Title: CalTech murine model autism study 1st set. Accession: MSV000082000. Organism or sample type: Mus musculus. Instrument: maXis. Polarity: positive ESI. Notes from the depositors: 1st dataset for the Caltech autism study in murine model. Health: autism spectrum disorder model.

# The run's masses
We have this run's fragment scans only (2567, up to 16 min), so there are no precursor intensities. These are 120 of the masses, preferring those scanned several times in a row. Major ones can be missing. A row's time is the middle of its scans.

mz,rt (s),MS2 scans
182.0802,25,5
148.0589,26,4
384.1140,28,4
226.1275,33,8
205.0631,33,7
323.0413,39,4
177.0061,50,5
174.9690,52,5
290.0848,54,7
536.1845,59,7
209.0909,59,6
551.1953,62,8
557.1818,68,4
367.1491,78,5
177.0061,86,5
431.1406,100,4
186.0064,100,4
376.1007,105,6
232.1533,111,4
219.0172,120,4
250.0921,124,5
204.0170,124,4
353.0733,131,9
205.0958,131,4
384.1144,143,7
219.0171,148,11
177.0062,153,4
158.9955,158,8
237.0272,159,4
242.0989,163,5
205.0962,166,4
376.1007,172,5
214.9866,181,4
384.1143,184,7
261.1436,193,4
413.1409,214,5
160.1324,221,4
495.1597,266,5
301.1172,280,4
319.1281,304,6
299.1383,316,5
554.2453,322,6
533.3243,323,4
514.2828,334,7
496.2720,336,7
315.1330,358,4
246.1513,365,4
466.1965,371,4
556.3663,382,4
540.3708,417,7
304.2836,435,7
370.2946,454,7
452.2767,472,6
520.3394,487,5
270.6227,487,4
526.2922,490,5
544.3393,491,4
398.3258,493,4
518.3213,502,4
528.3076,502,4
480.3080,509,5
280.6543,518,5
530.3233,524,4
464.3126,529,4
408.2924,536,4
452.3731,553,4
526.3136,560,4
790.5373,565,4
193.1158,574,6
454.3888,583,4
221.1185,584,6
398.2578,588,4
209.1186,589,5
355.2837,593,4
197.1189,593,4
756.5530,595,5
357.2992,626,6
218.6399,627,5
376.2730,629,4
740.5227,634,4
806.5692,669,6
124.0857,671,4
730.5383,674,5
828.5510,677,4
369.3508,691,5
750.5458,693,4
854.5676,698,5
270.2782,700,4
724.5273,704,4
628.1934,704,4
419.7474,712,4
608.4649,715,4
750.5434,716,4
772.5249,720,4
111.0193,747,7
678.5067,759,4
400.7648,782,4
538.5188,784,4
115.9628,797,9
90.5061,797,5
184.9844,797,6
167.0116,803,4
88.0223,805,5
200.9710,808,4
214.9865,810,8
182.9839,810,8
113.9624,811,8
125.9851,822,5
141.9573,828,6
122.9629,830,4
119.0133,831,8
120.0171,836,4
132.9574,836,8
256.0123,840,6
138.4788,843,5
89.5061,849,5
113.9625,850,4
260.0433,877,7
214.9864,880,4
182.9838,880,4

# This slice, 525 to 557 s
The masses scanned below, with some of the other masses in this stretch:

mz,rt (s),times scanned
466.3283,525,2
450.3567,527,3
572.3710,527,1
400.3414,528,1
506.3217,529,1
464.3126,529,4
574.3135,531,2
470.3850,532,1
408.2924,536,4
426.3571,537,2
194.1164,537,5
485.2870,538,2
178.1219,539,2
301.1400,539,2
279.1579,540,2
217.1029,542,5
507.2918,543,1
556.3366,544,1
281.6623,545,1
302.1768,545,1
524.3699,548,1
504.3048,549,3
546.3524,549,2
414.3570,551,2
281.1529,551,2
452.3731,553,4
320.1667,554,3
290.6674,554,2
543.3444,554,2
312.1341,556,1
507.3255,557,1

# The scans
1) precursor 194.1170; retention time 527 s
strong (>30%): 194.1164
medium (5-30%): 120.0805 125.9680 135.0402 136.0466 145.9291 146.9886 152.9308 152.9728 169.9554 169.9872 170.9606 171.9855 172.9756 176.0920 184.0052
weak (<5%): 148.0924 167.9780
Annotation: Best ion formula, uncertain: C11H16NO2+.

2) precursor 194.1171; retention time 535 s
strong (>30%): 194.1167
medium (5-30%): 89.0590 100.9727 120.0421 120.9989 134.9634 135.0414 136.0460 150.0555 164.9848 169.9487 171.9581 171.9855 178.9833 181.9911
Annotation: Best ion formula, uncertain: C11H16NO2+.

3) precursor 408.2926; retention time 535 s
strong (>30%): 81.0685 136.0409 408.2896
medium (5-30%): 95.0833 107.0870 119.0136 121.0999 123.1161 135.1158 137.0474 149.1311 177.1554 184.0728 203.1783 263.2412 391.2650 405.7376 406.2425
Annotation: Likely formula C24H41NO2S ([M+H]+, ion C24H42NO2S+). This scan alone may not settle the call.
Structure candidates for C24H41NO2S [M+H]+, most likely first: COC(=O)C(N)CSCC=C(C)CCC=C(C)CCC=C(C)CCC=C(C)C (0.26) | COC(=O)C(CS)NCC=C(C)CCC=C(C)CCC=C(C)CCC=C(C)C (0.04) | COC(=O)C(N)CSC(C=C(C)CCC=C(C)C)CC=C(C)CCC=C(C)C (0.03) | none of these (0.67)
Fragment ions: m/z 408.2896 C24H42NO2S+ precursor | m/z 391.2650 C24H39O2S+ (loss of NH3) | m/z 203.1783 C15H23+ | m/z 149.1311 C11H17+ | m/z 137.0474 C7H7NO2+• | m/z 136.0409 C4H10NO2S+ | m/z 135.1158 C10H15+ | m/z 123.1161 C9H15+ | m/z 121.0999 C9H13+ | m/z 81.0685 C6H9+

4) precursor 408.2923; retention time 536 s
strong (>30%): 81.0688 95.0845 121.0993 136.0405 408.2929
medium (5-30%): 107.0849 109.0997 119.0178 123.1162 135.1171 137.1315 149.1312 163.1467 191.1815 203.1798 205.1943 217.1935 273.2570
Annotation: Composition C24H42NO2S+; not identified further.
Fragment ions: m/z 408.2929 C24H42NO2S+ precursor | m/z 273.2570 C20H33+ (loss of C4H9NO2S) | m/z 217.1935 C16H25+ (loss of C8H17NO2S) | m/z 205.1943 C15H25+ | m/z 163.1467 C12H19+ | m/z 149.1312 C11H17+ | m/z 137.1315 C10H17+ | m/z 135.1171 C10H15+ | m/z 123.1162 C9H15+ | m/z 121.0993 C9H13+ | m/z 109.0997 C8H13+ | m/z 107.0849 C8H11+ | m/z 95.0845 C7H11+ | m/z 81.0688 C6H9+

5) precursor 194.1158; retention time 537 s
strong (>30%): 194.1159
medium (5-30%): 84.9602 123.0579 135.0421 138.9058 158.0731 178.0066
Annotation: Composition C11H16NO2+; not identified further. This scan alone may not settle the call.

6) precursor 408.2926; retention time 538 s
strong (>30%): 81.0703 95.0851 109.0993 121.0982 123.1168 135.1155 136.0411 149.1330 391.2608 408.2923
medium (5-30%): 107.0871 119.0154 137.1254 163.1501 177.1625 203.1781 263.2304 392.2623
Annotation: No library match. No confident formula. Small ions: 135.1155 C10H15+, 123.1168 C9H15+, 95.0851 C7H11+, 81.0703 C6H9+.

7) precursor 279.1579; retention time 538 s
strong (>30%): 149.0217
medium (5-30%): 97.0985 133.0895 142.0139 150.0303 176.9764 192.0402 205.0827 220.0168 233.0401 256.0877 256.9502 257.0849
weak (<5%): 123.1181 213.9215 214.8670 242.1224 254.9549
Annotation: Tentatively Dibutyl phthalate, CCCCOC(=O)c1ccccc1C(=O)OCCCC or a related isomer (C16H22O4, [M+H]+).
Structure candidates for C16H22O4 [M+H]+, most likely first: Dibutyl phthalate, CCCCOC(=O)c1ccccc1C(=O)OCCCC (0.26) | Butyl isobutyl phthalate, CCCCOC(=O)c1ccccc1C(=O)OCC(C)C (0.04) | Diisobutyl phthalate, CC(C)COC(=O)c1ccccc1C(=O)OCC(C)C (0.03) | Octyl hydrogen phthalate, CCCCCCCCOC(=O)c1ccccc1C(=O)O (0.03) | none of these (0.64)
Fragment ions: m/z 150.0303 C8H6O3+• | m/z 149.0217 C8H5O3+ (loss of C8H18O)

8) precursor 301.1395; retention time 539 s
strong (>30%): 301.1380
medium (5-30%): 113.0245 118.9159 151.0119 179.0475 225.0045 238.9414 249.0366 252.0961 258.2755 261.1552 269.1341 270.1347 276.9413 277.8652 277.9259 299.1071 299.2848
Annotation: Appears at about the same time as scan 7, and the two masses fit one molecule, C16H22O4, as [M+H]+ there and [M+Na]+ here. So this ion is probably C16H22NaO4+.

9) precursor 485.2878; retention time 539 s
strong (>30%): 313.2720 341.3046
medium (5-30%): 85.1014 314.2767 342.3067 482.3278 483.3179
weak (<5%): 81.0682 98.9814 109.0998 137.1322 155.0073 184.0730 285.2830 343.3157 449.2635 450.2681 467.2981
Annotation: Likely the lipid LPG 16:0 (C22H45O9P, [M+H]+).
Fragment ions: m/z 449.2635 C22H42O7P+ (loss of 2 H2O) | m/z 341.3046 C21H41O3+ (loss of CH5O6P) | m/z 313.2720 C19H37O3+ (loss of C3H9O6P) | m/z 137.1322 C10H17+ | m/z 85.1014 C6H13+

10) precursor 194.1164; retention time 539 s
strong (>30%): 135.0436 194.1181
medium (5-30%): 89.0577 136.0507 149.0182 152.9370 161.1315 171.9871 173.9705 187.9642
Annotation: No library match. Tentative formulas, best first: C11H16NO2+, score 0.35. Losses from the precursor: C3H9N to 135.0436.

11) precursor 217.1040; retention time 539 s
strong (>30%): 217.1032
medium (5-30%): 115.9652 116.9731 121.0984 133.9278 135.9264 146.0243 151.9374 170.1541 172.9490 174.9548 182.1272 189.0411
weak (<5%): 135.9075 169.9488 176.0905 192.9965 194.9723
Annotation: Reads as inorganic or metal-containing ion. This scan alone may not settle the call.

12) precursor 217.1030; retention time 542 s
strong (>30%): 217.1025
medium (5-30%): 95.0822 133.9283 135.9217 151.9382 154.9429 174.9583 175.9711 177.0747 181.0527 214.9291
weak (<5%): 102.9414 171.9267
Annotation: Reads as inorganic or metal-containing ion. This scan alone may not settle the call.

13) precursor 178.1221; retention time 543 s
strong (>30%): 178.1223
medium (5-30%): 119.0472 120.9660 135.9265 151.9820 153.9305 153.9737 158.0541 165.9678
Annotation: Best ion formula, uncertain: C11H16NO+.

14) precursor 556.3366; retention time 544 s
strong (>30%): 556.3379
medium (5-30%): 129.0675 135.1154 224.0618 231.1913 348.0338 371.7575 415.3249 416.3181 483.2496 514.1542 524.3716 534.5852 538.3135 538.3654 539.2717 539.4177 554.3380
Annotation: Best ion formula, uncertain: C29H51NO7P+. This scan alone may not settle the call.

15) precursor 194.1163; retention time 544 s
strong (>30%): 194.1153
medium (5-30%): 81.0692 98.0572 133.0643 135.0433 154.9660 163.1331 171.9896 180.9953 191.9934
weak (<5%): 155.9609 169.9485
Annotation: Best ion formula, uncertain: C11H16NO2+.

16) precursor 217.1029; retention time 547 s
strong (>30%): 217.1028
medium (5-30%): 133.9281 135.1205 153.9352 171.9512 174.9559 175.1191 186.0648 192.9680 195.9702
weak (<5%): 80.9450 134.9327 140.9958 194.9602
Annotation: Reads as inorganic or metal-containing ion. This scan alone may not settle the call.

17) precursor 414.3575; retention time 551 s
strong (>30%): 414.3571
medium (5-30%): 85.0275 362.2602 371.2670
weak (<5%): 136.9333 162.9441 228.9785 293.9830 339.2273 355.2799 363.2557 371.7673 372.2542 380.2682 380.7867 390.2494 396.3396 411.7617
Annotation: Best ion formula, uncertain: C24H48NO4+.

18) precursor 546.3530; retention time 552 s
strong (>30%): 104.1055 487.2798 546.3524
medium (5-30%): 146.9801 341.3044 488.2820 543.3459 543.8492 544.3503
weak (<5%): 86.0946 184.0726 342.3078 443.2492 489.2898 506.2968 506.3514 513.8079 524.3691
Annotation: Likely the lipid LPC 18:0 (C26H54NO7P, [M+Na]+).
Fragment ions: m/z 546.3524 C26H54NNaO7P+ precursor | m/z 487.2798 C23H45NaO7P+ (loss of C3H9N) | m/z 341.3044 C21H41O3+ | m/z 146.9801 C2H5NaO4P+ | m/z 104.1055 C5H14NO+

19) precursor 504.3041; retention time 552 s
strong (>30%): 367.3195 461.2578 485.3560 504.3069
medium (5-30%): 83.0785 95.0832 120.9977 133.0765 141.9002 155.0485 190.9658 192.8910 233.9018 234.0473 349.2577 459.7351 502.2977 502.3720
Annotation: Composition C23H48NNaO7P+; not identified further. This scan alone may not settle the call.

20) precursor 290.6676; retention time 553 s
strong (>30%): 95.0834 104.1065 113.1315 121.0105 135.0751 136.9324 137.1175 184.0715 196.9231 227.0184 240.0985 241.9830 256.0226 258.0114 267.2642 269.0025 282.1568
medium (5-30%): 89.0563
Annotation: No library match. No confident formula.

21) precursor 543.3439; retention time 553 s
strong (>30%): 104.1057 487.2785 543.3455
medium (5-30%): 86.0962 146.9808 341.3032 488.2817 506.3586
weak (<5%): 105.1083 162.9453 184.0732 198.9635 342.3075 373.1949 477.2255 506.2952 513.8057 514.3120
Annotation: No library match. No confident formula. Losses from the precursor: C4H8 to 487.2785. Small ions: 104.1057 C5H14NO+, 86.0962 C5H12N+.

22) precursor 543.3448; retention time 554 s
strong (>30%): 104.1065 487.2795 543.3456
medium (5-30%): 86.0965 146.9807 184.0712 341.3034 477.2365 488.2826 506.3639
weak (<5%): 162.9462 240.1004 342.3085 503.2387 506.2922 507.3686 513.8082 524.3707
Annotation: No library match. No confident formula. Losses from the precursor: C4H8 to 487.2795. Small ions: 104.1065 C5H14NO+, 86.0965 C5H12N+.

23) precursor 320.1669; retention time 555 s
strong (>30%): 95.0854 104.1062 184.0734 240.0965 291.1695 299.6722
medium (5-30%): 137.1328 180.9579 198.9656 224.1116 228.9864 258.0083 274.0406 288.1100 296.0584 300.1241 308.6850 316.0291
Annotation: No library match. No confident formula. Small ions: 104.1062 C5H14NO+, 95.0854 C7H11+.

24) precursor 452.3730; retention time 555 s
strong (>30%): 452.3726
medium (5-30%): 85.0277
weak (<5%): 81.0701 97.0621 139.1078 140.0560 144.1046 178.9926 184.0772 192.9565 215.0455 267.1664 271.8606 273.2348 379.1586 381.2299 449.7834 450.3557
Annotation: Best ion formula, uncertain: C27H50NO4+.

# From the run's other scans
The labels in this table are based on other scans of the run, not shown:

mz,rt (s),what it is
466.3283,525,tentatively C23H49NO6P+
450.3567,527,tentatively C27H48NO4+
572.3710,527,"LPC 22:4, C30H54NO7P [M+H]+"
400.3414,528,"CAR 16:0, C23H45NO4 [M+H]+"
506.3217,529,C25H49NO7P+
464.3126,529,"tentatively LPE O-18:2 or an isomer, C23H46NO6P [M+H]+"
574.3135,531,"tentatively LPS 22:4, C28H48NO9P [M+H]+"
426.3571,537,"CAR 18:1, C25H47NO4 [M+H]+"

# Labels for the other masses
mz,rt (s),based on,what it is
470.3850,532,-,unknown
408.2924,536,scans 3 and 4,probably C24H41NO2S [M+H]+
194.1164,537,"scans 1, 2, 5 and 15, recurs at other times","tentatively C11H16NO2+ (perhaps background, or a peak's tail)"
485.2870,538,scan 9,"likely LPG 16:0, C22H45O9P [M+H]+"
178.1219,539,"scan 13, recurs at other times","tentatively C11H16NO+ (perhaps background, or a peak's tail)"
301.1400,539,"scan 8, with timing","probably [M+Na]+ of the molecule that gives 279.1579 (tentatively Dibutyl phthalate or an isomer), usually a lab contaminant"
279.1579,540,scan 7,"tentatively Dibutyl phthalate or an isomer, C16H22O4 [M+H]+, usually a lab contaminant"
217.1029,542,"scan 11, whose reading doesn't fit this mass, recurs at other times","unknown (perhaps background, or a peak's tail)"
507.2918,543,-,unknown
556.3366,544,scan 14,tentatively C29H51NO7P+
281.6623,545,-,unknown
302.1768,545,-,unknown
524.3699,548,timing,probably [M+H]+ of the molecule that gives 546.3524 (likely LPC 18:0)
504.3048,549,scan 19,probably C23H48NNaO7P+
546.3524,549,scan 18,"likely LPC 18:0, C26H54NO7P [M+Na]+"
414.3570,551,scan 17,tentatively C24H48NO4+
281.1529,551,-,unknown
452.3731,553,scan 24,tentatively C27H50NO4+
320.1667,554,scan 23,unknown
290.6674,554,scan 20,unknown
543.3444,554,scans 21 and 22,unknown
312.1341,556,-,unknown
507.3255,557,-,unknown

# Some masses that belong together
- At 540 s, 2 masses probably come from one molecule, tentatively Dibutyl phthalate or an isomer (C16H22O4), usually a lab contaminant: 279.1579 [M+H]+ and 301.1400 [M+Na]+.
- At 549 s, 2 masses probably come from one molecule, likely LPC 18:0 (C26H54NO7P): 546.3524 [M+Na]+ and 524.3699 [M+H]+.